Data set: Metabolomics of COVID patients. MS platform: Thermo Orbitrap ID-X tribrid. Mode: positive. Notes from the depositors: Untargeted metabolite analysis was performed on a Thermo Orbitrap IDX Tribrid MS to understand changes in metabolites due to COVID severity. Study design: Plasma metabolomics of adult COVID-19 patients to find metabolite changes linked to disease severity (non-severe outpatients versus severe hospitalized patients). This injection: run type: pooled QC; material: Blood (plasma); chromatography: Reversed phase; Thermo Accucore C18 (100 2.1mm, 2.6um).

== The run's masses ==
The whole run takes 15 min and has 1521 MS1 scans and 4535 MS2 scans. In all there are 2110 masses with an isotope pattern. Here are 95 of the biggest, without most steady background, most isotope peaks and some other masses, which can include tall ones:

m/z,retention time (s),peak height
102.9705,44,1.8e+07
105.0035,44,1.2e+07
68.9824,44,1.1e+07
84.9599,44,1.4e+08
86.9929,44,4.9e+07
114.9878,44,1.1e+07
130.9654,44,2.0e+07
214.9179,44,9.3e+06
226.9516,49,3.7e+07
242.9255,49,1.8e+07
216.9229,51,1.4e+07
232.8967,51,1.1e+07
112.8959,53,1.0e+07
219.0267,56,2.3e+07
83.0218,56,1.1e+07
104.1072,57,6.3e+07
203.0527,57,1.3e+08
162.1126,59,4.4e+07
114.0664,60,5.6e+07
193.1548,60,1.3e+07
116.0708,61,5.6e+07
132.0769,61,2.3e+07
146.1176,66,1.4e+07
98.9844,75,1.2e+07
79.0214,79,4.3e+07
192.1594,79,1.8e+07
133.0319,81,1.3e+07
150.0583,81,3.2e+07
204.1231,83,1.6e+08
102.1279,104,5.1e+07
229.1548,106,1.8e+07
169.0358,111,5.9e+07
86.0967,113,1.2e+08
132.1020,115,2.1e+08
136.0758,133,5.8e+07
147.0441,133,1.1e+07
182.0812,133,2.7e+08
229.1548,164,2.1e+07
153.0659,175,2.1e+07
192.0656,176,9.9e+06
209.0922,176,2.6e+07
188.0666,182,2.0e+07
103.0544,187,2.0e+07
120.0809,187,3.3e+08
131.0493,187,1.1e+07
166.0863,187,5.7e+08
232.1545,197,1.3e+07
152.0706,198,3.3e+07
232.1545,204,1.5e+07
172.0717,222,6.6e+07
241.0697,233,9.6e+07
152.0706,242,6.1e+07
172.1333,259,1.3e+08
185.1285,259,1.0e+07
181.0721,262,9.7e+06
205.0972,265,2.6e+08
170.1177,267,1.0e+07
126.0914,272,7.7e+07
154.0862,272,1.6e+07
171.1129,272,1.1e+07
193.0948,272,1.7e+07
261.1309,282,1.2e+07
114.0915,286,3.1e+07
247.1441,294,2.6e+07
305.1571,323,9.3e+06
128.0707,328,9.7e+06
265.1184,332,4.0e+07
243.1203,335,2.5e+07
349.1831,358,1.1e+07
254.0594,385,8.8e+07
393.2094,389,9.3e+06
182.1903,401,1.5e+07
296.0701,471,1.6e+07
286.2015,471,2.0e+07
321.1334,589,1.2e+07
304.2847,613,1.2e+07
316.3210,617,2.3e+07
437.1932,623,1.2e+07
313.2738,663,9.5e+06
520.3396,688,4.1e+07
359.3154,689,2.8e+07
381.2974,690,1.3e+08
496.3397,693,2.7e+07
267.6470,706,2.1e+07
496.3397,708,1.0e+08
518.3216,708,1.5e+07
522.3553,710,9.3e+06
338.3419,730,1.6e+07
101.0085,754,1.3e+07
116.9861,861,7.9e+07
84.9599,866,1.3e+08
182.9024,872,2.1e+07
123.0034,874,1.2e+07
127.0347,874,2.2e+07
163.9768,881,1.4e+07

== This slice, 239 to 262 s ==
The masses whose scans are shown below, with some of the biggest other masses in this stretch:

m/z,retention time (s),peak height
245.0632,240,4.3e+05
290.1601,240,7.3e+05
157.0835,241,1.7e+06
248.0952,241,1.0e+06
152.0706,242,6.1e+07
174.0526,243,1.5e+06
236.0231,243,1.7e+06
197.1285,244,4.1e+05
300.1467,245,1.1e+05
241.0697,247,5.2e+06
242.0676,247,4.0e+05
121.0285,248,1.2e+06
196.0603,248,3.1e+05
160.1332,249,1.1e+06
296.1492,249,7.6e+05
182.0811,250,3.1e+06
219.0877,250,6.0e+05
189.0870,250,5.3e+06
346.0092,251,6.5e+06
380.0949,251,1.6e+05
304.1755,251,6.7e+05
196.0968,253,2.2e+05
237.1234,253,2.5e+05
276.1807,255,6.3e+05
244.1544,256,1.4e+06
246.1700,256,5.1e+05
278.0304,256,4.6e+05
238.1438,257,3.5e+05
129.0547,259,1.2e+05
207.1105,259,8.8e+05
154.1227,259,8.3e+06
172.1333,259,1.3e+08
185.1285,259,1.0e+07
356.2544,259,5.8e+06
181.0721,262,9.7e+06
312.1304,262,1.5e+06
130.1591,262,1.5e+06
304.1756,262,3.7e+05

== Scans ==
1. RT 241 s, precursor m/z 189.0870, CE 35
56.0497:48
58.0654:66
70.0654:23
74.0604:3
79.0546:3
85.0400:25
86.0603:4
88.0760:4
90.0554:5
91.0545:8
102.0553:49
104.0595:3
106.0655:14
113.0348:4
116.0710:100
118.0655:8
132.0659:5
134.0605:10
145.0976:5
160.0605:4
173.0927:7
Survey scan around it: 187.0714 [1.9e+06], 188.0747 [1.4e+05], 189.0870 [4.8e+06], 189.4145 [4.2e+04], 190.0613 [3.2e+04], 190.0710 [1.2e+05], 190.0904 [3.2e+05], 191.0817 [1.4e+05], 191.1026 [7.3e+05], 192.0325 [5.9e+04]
Composition C7H13N2O4+; not identified further. Confidence 0.98. Class: Carboxylic acids and derivatives. May be an in-source fragment.
Assigned peaks:
  145.0976: C6H13N2O2+ (CO2 lost)
  132.0659: C5H10NO3+ (C2H3NO lost)
  116.0710: C5H10NO2+ (C2H3NO2 lost)
  113.0348: C4H5N2O2+ (C3H8O2 lost)
  102.0553: C4H8NO2+ (C3H5NO2 lost)
  90.0554: C3H8NO2+ (C4H5NO2 lost)
  85.0400: C3H5N2O+ (C4H8O3 lost)
  70.0654: C4H8N+ (C3H5NO4 lost)
  58.0654: C3H8N+ (C4H5NO4 lost)
  56.0497: C3H6N+ (C4H7NO4 lost)

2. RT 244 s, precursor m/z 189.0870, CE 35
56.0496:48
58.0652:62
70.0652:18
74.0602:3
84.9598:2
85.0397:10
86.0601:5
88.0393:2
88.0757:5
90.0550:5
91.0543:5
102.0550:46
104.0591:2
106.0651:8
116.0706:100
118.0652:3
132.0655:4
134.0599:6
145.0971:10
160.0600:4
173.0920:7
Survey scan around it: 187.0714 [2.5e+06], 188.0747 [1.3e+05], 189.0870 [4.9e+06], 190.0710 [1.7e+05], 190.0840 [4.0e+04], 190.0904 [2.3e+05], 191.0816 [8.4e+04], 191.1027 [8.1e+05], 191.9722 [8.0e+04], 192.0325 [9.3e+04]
Composition C7H13N2O4+; not identified further. Confidence 0.98. Class: Carboxylic acids and derivatives. May be an in-source fragment.
Assigned peaks:
  160.0600: C6H10NO4+ (CH3N lost)
  145.0971: C6H13N2O2+ (CO2 lost)
  116.0706: C5H10NO2+ (C2H3NO2 lost)
  102.0550: C4H8NO2+ (C3H5NO2 lost)
  90.0550: C3H8NO2+ (C4H5NO2 lost)
  88.0757: C4H10NO+ (C3H3NO3 lost)
  86.0601: C4H8NO+ (C3H5NO3 lost)
  85.0397: C3H5N2O+ (C4H8O3 lost)
  70.0652: C4H8N+ (C3H5NO4 lost)
  58.0652: C3H8N+ (C4H5NO4 lost)
  56.0496: C3H6N+ (C4H7NO4 lost)

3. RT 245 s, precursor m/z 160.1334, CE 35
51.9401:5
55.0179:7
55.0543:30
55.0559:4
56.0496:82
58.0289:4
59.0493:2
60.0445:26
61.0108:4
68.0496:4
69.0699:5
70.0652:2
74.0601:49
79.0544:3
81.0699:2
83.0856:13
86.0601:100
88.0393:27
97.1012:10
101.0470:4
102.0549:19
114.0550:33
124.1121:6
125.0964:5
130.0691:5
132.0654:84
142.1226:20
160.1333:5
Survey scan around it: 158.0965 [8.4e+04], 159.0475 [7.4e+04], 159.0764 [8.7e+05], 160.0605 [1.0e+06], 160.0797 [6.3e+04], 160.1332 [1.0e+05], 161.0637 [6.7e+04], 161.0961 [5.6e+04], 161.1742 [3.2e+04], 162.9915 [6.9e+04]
Composition C8H18NO2+; not identified further. Confidence 1.00.
Assigned peaks:
  160.1333: C8H18NO2+ (precursor)
  142.1226: C8H16NO+ (H2O lost)
  125.0964: C8H13O+ (H2O + NH3 lost)
  124.1121: C8H14N+ (2 H2O lost)
  102.0549: C4H8NO2+ (C4H10 lost)
  97.1012: C7H13+ (CH5NO2 lost)
  88.0393: C3H6NO2+ (C5H12 lost)
  86.0601: C4H8NO+ (C4H10O lost)
  83.0856: C6H11+ (C2H7NO2 lost)
  74.0601: C3H8NO+ (C5H10O lost)
  69.0699: C5H9+ (C3H9NO2 lost)
  68.0496: C4H6N+
  60.0445: C2H6NO+ (C6H12O lost)
  58.0289: C2H4NO+ (C6H14O lost)
  56.0496: C3H6N+ (C5H12O2 lost)
  55.0543: C4H7+ (C4H11NO2 lost)
  55.0179: C3H3O+

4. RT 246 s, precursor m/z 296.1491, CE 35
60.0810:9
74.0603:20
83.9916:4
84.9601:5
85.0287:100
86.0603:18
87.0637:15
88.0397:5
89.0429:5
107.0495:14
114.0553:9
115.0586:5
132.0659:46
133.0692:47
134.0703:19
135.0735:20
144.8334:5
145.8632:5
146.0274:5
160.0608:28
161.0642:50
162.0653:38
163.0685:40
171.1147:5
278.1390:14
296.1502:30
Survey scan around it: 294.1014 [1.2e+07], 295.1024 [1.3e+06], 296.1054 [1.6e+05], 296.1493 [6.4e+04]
Composition C15H22NO5+; not identified further. Confidence 0.98. Class: Fatty Acyls. A better scan would help confirm this. The spectrum may be mixed.
Assigned peaks:
  296.1502: C15H22NO5+ (precursor)
  278.1390: C15H20NO4+ (H2O lost)
  160.0608: C6H10NO4+ (C9H12O lost)
  132.0659: C5H10NO3+ (C10H12O2 lost)
  114.0553: C5H8NO2+ (C10H14O3 lost)
  107.0495: C7H7O+ (C8H15NO4 lost)
  88.0397: C3H6NO2+
  86.0603: C4H8NO+
  85.0287: C4H5O2+
  74.0603: C3H8NO+
  60.0810: C3H10N+
Structure candidates for C15H21NO5 [M+H]+, most likely first:
  0.25 4-hydroxyphenylacetoylcarnitine, C[N+](C)(C)CC(CC(=O)[O-])OC(=O)Cc1ccc(O)cc1
  0.75 something else

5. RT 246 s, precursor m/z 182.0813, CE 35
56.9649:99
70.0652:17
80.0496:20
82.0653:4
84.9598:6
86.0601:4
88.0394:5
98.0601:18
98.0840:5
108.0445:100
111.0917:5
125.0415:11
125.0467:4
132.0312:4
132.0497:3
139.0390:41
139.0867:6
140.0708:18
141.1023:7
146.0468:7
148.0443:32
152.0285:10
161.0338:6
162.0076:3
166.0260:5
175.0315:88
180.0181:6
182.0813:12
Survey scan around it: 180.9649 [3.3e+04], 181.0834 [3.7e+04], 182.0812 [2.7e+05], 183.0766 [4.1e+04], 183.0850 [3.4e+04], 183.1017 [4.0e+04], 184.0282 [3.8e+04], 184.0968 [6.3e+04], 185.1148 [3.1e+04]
Ion C9H12NO3+, likely [M+H]+ of C9H11NO3; structure open. Some main peaks are unassigned, so the spectrum may be mixed.

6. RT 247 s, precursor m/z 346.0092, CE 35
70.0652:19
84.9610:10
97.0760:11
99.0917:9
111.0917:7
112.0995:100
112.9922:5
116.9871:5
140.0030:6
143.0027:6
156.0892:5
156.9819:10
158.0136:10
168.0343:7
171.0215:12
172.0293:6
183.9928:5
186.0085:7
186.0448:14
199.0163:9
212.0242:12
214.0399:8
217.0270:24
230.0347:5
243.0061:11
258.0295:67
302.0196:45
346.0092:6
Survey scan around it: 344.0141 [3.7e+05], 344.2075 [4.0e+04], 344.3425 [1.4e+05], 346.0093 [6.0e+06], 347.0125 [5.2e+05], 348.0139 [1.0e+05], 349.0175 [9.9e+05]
Probably not a sample metabolite as such: iron adduct ion, FeC10H14N2O8+. A better scan would help confirm this. Confidence 0.81.

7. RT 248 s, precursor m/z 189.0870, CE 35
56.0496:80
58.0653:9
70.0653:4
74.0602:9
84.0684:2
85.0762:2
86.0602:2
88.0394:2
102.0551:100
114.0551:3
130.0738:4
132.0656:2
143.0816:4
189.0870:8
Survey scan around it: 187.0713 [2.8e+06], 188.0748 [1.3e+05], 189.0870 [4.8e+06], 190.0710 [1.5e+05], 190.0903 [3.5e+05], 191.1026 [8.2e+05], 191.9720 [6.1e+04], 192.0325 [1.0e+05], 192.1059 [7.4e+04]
Composition C7H13N2O4+; not identified further. Confidence 1.00. Class: Carboxylic acids and derivatives. May be an in-source fragment.
Assigned peaks:
  189.0870: C7H13N2O4+ (precursor)
  143.0816: C6H11N2O2+ (CH2O2 lost)
  102.0551: C4H8NO2+ (C3H5NO2 lost)
  74.0602: C3H8NO+ (C4H5NO3 lost)
  58.0653: C3H8N+ (C4H5NO4 lost)
  56.0496: C3H6N+ (C4H7NO4 lost)

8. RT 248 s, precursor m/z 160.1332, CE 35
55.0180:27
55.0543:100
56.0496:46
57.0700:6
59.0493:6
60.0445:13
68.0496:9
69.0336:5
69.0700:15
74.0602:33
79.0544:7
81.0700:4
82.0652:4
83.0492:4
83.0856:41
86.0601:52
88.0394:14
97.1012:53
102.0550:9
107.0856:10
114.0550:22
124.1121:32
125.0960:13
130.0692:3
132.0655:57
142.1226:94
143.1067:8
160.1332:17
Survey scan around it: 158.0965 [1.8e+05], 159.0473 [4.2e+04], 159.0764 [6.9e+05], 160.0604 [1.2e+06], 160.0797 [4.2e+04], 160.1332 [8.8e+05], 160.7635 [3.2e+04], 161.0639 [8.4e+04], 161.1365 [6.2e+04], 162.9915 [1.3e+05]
Composition C8H18NO2+; not identified further. Confidence 1.00. Class: Carboxylic acids and derivatives.
Assigned peaks:
  160.1332: C8H18NO2+ (precursor)
  143.1067: C8H15O2+ (NH3 lost)
  142.1226: C8H16NO+ (H2O lost)
  125.0960: C8H13O+ (H2O + NH3 lost)
  124.1121: C8H14N+ (2 H2O lost)
  107.0856: C8H11+ (2 H2O + NH3 lost)
  102.0550: C4H8NO2+ (C4H10 lost)
  97.1012: C7H13+ (CH5NO2 lost)
  88.0394: C3H6NO2+ (C5H12 lost)
  86.0601: C4H8NO+ (C4H10O lost)
  83.0856: C6H11+ (C2H7NO2 lost)
  82.0652: C5H8N+
  81.0700: C6H9+
  79.0544: C6H7+
  74.0602: C3H8NO+ (C5H10O lost)
  69.0700: C5H9+ (C3H9NO2 lost)
  69.0336: C4H5O+
  68.0496: C4H6N+
  60.0445: C2H6NO+ (C6H12O lost)
  59.0493: C3H7O+ (C5H11NO lost)
  57.0700: C4H9+ (C4H9NO2 lost)
  56.0496: C3H6N+ (C5H12O2 lost)
  55.0543: C4H7+ (C4H11NO2 lost)
  55.0180: C3H3O+

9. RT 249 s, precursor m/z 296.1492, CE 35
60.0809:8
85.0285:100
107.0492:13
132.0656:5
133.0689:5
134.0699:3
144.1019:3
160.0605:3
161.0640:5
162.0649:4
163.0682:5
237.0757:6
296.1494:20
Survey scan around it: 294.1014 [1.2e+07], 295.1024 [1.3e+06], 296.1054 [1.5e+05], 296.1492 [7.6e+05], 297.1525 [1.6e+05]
Composition C15H22NO5+; not identified further. Confidence 1.00. Class: Fatty Acyls.
Assigned peaks:
  296.1494: C15H22NO5+ (precursor)
  237.0757: C12H13O5+ (C3H9N lost)
  132.0656: C5H10NO3+ (C10H12O2 lost)
  107.0492: C7H7O+ (C8H15NO4 lost)
  85.0285: C4H5O2+
  60.0809: C3H10N+

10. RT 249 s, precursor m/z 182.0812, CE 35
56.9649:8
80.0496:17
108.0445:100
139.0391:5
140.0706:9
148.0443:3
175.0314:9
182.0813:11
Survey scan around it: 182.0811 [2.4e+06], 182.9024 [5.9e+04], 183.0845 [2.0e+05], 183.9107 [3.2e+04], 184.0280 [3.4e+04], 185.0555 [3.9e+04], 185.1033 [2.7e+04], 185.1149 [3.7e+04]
Ion C9H12NO3+, likely [M+H]+ of C9H11NO3; structure open. A better scan would help confirm this. Confidence 0.70.
Assigned peaks:
  182.0813: C9H12NO3+ (precursor)
  140.0706: C7H10NO2+ (C2H2O lost)
  139.0391: C7H7O3+ (C2H5N lost)
  108.0445: C6H6NO+ (C3H6O2 lost)
  80.0496: C5H6N+ (C4H6O3 lost)
Structure candidates for C9H11NO3 [M+H]+, most likely first:
  0.15 N-(3-hydroxy-4-methoxyphenyl)acetamide, COc1ccc(NC(C)=O)cc1O
  0.09 N-(4-hydroxy-3-methoxyphenyl)acetamide, COc1cc(NC(C)=O)ccc1O
  0.76 something else

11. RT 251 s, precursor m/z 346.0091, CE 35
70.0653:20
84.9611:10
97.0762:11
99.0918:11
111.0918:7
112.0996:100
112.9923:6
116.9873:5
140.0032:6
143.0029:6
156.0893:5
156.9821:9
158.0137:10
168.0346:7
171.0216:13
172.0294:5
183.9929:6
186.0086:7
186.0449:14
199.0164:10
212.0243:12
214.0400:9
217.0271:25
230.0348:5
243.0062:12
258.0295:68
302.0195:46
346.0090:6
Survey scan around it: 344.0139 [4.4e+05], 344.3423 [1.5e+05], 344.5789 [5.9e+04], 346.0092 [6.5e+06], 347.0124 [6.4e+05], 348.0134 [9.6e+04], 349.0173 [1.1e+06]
Probably not a sample metabolite as such: iron adduct ion, FeC10H14N2O8+. Confidence 0.83.

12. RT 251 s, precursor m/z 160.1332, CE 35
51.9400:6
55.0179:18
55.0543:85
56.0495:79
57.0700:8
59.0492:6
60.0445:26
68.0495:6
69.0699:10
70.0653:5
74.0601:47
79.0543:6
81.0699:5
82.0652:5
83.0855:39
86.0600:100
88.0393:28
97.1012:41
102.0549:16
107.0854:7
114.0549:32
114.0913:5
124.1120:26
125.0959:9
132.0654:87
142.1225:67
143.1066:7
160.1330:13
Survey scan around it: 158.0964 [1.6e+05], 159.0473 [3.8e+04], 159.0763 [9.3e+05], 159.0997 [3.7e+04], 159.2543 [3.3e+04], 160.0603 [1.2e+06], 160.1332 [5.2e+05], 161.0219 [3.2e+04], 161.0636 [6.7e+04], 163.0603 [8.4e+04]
Composition C8H18NO2+; not identified further. Confidence 1.00.
Assigned peaks:
  160.1330: C8H18NO2+ (precursor)
  143.1066: C8H15O2+ (NH3 lost)
  142.1225: C8H16NO+ (H2O lost)
  125.0959: C8H13O+ (H2O + NH3 lost)
  124.1120: C8H14N+ (2 H2O lost)
  114.0913: C6H12NO+ (C2H6O lost)
  107.0854: C8H11+ (2 H2O + NH3 lost)
  102.0549: C4H8NO2+ (C4H10 lost)
  97.1012: C7H13+ (CH5NO2 lost)
  88.0393: C3H6NO2+ (C5H12 lost)
  86.0600: C4H8NO+ (C4H10O lost)
  83.0855: C6H11+ (C2H7NO2 lost)
  82.0652: C5H8N+
  81.0699: C6H9+
  79.0543: C6H7+
  74.0601: C3H8NO+ (C5H10O lost)
  70.0653: C4H8N+ (C4H10O2 lost)
  69.0699: C5H9+ (C3H9NO2 lost)
  68.0495: C4H6N+
  60.0445: C2H6NO+ (C6H12O lost)
  59.0492: C3H7O+ (C5H11NO lost)
  57.0700: C4H9+ (C4H9NO2 lost)
  56.0495: C3H6N+ (C5H12O2 lost)
  55.0543: C4H7+ (C4H11NO2 lost)
  55.0179: C3H3O+

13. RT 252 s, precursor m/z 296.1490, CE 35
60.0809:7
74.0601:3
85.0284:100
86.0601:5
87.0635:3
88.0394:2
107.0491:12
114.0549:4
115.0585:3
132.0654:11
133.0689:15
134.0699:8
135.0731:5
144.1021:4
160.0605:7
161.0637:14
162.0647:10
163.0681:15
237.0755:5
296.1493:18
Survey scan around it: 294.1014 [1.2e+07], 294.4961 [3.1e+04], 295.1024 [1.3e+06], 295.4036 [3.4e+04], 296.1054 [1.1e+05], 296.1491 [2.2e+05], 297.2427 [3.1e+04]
Composition C15H22NO5+; not identified further. A better scan would help confirm this. Confidence 0.98.
Assigned peaks:
  296.1493: C15H22NO5+ (precursor)
  237.0755: C12H13O5+ (C3H9N lost)
  160.0605: C6H10NO4+ (C9H12O lost)
  132.0654: C5H10NO3+ (C10H12O2 lost)
  114.0549: C5H8NO2+ (C10H14O3 lost)
  107.0491: C7H7O+ (C8H15NO4 lost)
  86.0601: C4H8NO+
  85.0284: C4H5O2+
  60.0809: C3H10N+
Structure candidates for C15H21NO5 [M+H]+, most likely first:
  0.25 4-hydroxyphenylacetoylcarnitine, C[N+](C)(C)CC(CC(=O)[O-])OC(=O)Cc1ccc(O)cc1
  0.75 something else

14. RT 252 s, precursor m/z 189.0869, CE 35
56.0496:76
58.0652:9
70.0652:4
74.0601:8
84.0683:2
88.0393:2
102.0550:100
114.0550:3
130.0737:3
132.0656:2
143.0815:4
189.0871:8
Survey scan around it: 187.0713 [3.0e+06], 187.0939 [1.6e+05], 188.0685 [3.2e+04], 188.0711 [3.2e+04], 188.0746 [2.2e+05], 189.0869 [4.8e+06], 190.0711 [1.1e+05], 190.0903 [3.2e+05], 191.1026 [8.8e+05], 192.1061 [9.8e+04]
Composition C7H13N2O4+; not identified further. Confidence 1.00. Class: Carboxylic acids and derivatives. May be an in-source fragment.
Assigned peaks:
  189.0871: C7H13N2O4+ (precursor)
  143.0815: C6H11N2O2+ (CH2O2 lost)
  102.0550: C4H8NO2+ (C3H5NO2 lost)
  74.0601: C3H8NO+ (C4H5NO3 lost)
  70.0652: C4H8N+ (C3H5NO4 lost)
  58.0652: C3H8N+ (C4H5NO4 lost)
  56.0496: C3H6N+ (C4H7NO4 lost)

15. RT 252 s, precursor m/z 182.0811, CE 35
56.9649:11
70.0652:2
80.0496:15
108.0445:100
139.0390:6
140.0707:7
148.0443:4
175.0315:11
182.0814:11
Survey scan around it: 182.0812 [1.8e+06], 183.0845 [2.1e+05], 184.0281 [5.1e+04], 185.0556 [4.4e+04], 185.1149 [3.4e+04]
Ion C9H12NO3+, likely [M+H]+ of C9H11NO3; structure open. Confidence 0.74.
Assigned peaks:
  182.0814: C9H12NO3+ (precursor)
  140.0707: C7H10NO2+ (C2H2O lost)
  139.0390: C7H7O3+ (C2H5N lost)
  108.0445: C6H6NO+ (C3H6O2 lost)
  80.0496: C5H6N+ (C4H6O3 lost)
Structure candidates for C9H11NO3 [M+H]+, most likely first:
  0.16 N-(3-hydroxy-4-methoxyphenyl)acetamide, COc1ccc(NC(C)=O)cc1O
  0.10 N-(4-hydroxy-3-methoxyphenyl)acetamide, COc1cc(NC(C)=O)ccc1O
  0.74 something else

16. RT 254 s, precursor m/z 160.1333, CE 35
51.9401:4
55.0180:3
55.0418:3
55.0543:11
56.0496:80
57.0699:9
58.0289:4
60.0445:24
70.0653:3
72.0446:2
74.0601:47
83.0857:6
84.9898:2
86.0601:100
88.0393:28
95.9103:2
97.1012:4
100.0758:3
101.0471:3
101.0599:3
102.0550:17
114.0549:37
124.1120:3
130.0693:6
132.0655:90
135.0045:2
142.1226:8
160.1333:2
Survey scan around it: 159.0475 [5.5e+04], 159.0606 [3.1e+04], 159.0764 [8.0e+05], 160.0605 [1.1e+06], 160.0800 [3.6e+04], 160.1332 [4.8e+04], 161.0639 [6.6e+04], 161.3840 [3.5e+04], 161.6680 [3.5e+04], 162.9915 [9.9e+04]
Composition C8H18NO2+; not identified further. Confidence 1.00.
Assigned peaks:
  160.1333: C8H18NO2+ (precursor)
  142.1226: C8H16NO+ (H2O lost)
  102.0550: C4H8NO2+ (C4H10 lost)
  97.1012: C7H13+ (CH5NO2 lost)
  88.0393: C3H6NO2+ (C5H12 lost)
  86.0601: C4H8NO+ (C4H10O lost)
  83.0857: C6H11+ (C2H7NO2 lost)
  74.0601: C3H8NO+ (C5H10O lost)
  60.0445: C2H6NO+ (C6H12O lost)
  58.0289: C2H4NO+ (C6H14O lost)
  57.0699: C4H9+ (C4H9NO2 lost)
  56.0496: C3H6N+ (C5H12O2 lost)
  55.0543: C4H7+ (C4H11NO2 lost)

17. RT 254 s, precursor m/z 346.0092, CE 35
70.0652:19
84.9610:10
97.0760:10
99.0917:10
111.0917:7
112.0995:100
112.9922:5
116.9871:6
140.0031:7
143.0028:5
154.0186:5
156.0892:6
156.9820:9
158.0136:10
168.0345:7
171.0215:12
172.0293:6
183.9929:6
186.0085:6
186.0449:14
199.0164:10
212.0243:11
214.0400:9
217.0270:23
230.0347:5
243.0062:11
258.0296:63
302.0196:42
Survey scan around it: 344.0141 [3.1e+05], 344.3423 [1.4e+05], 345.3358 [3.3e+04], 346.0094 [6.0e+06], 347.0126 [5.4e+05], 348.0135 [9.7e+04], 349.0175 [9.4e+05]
Probably not a sample metabolite as such: iron adduct ion, FeC10H14N2O8+. A better scan would help confirm this. Confidence 0.81.

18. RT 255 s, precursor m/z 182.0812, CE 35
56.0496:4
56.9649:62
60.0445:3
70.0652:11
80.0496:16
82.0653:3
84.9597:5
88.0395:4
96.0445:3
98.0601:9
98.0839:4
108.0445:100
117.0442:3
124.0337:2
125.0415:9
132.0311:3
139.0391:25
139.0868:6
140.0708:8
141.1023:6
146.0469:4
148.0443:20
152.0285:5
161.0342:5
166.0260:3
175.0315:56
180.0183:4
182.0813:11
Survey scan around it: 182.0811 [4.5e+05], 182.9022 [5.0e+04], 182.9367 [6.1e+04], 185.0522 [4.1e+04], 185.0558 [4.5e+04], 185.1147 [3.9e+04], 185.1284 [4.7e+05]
Ion C9H12NO3+, likely [M+H]+ of C9H11NO3; structure open. Confidence 0.75.
Assigned peaks:
  182.0813: C9H12NO3+ (precursor)
  140.0708: C7H10NO2+ (C2H2O lost)
  139.0391: C7H7O3+ (C2H5N lost)
  108.0445: C6H6NO+ (C3H6O2 lost)
  98.0601: C5H8NO+ (C4H4O2 lost)
  88.0395: C3H6NO2+ (C6H6O lost)
  80.0496: C5H6N+ (C4H6O3 lost)
  70.0652: C4H8N+ (C5H4O3 lost)
Structure candidates for C9H11NO3 [M+H]+, most likely first:
  0.16 N-(3-hydroxy-4-methoxyphenyl)acetamide, COc1ccc(NC(C)=O)cc1O
  0.10 N-(4-hydroxy-3-methoxyphenyl)acetamide, COc1cc(NC(C)=O)ccc1O
  0.74 something else

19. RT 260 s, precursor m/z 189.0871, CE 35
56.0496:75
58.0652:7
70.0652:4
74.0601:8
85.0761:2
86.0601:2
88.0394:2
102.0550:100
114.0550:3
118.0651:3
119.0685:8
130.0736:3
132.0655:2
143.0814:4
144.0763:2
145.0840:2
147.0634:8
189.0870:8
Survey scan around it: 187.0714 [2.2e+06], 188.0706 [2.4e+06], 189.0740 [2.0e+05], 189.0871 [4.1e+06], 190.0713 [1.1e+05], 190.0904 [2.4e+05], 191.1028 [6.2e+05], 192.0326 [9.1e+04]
Composition C7H13N2O4+; not identified further. Confidence 1.00. Class: Carboxylic acids and derivatives. May be an in-source fragment.
Assigned peaks:
  189.0870: C7H13N2O4+ (precursor)
  102.0550: C4H8NO2+ (C3H5NO2 lost)
  74.0601: C3H8NO+ (C4H5NO3 lost)
  58.0652: C3H8N+ (C4H5NO4 lost)
  56.0496: C3H6N+ (C4H7NO4 lost)

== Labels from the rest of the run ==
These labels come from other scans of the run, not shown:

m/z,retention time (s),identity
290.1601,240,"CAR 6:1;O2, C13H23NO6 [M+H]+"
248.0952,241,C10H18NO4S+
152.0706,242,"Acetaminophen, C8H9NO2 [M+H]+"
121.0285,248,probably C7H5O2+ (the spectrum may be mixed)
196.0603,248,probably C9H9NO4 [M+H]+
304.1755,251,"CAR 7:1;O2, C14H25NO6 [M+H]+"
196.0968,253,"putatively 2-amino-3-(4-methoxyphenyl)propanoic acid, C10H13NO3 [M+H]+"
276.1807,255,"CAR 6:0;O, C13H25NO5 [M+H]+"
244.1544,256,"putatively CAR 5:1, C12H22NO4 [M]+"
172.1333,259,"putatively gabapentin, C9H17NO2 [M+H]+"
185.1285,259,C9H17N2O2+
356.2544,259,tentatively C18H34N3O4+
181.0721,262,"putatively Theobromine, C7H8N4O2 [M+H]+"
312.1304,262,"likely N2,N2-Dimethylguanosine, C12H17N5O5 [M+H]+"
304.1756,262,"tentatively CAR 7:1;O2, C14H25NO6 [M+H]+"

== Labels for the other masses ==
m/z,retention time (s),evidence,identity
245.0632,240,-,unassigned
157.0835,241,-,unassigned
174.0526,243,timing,probably [M+Na]+ of the molecule that gives 152.0706 (Acetaminophen)
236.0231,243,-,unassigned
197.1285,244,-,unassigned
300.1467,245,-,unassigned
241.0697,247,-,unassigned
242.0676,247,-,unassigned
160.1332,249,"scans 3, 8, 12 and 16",C8H18NO2+
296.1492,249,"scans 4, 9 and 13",probably C15H22NO5+ (the spectrum may be mixed)
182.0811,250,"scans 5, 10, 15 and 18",probably C9H11NO3 [M+H]+ (the spectrum may be mixed)
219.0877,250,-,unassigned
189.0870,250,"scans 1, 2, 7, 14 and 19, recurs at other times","C7H13N2O4+ (perhaps background, or a peak's tail)"
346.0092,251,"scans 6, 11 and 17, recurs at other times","probably an iron adduct ion (perhaps background, or a peak's tail)"
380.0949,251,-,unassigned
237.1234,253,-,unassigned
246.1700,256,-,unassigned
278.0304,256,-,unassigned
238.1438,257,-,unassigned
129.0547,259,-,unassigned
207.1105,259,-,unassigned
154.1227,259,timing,probably [M+H-H2O]+ of the molecule that gives 172.1333 (putatively gabapentin)
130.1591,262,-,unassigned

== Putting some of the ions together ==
- At 242 s, 2 masses probably come from one molecule, Acetaminophen (C8H9NO2): 152.0706 [M+H]+ and 174.0526 [M+Na]+.
- At 259 s, 2 masses probably come from one molecule, putatively gabapentin (C9H17NO2): 172.1333 [M+H]+ and 154.1227 [M+H-H2O]+.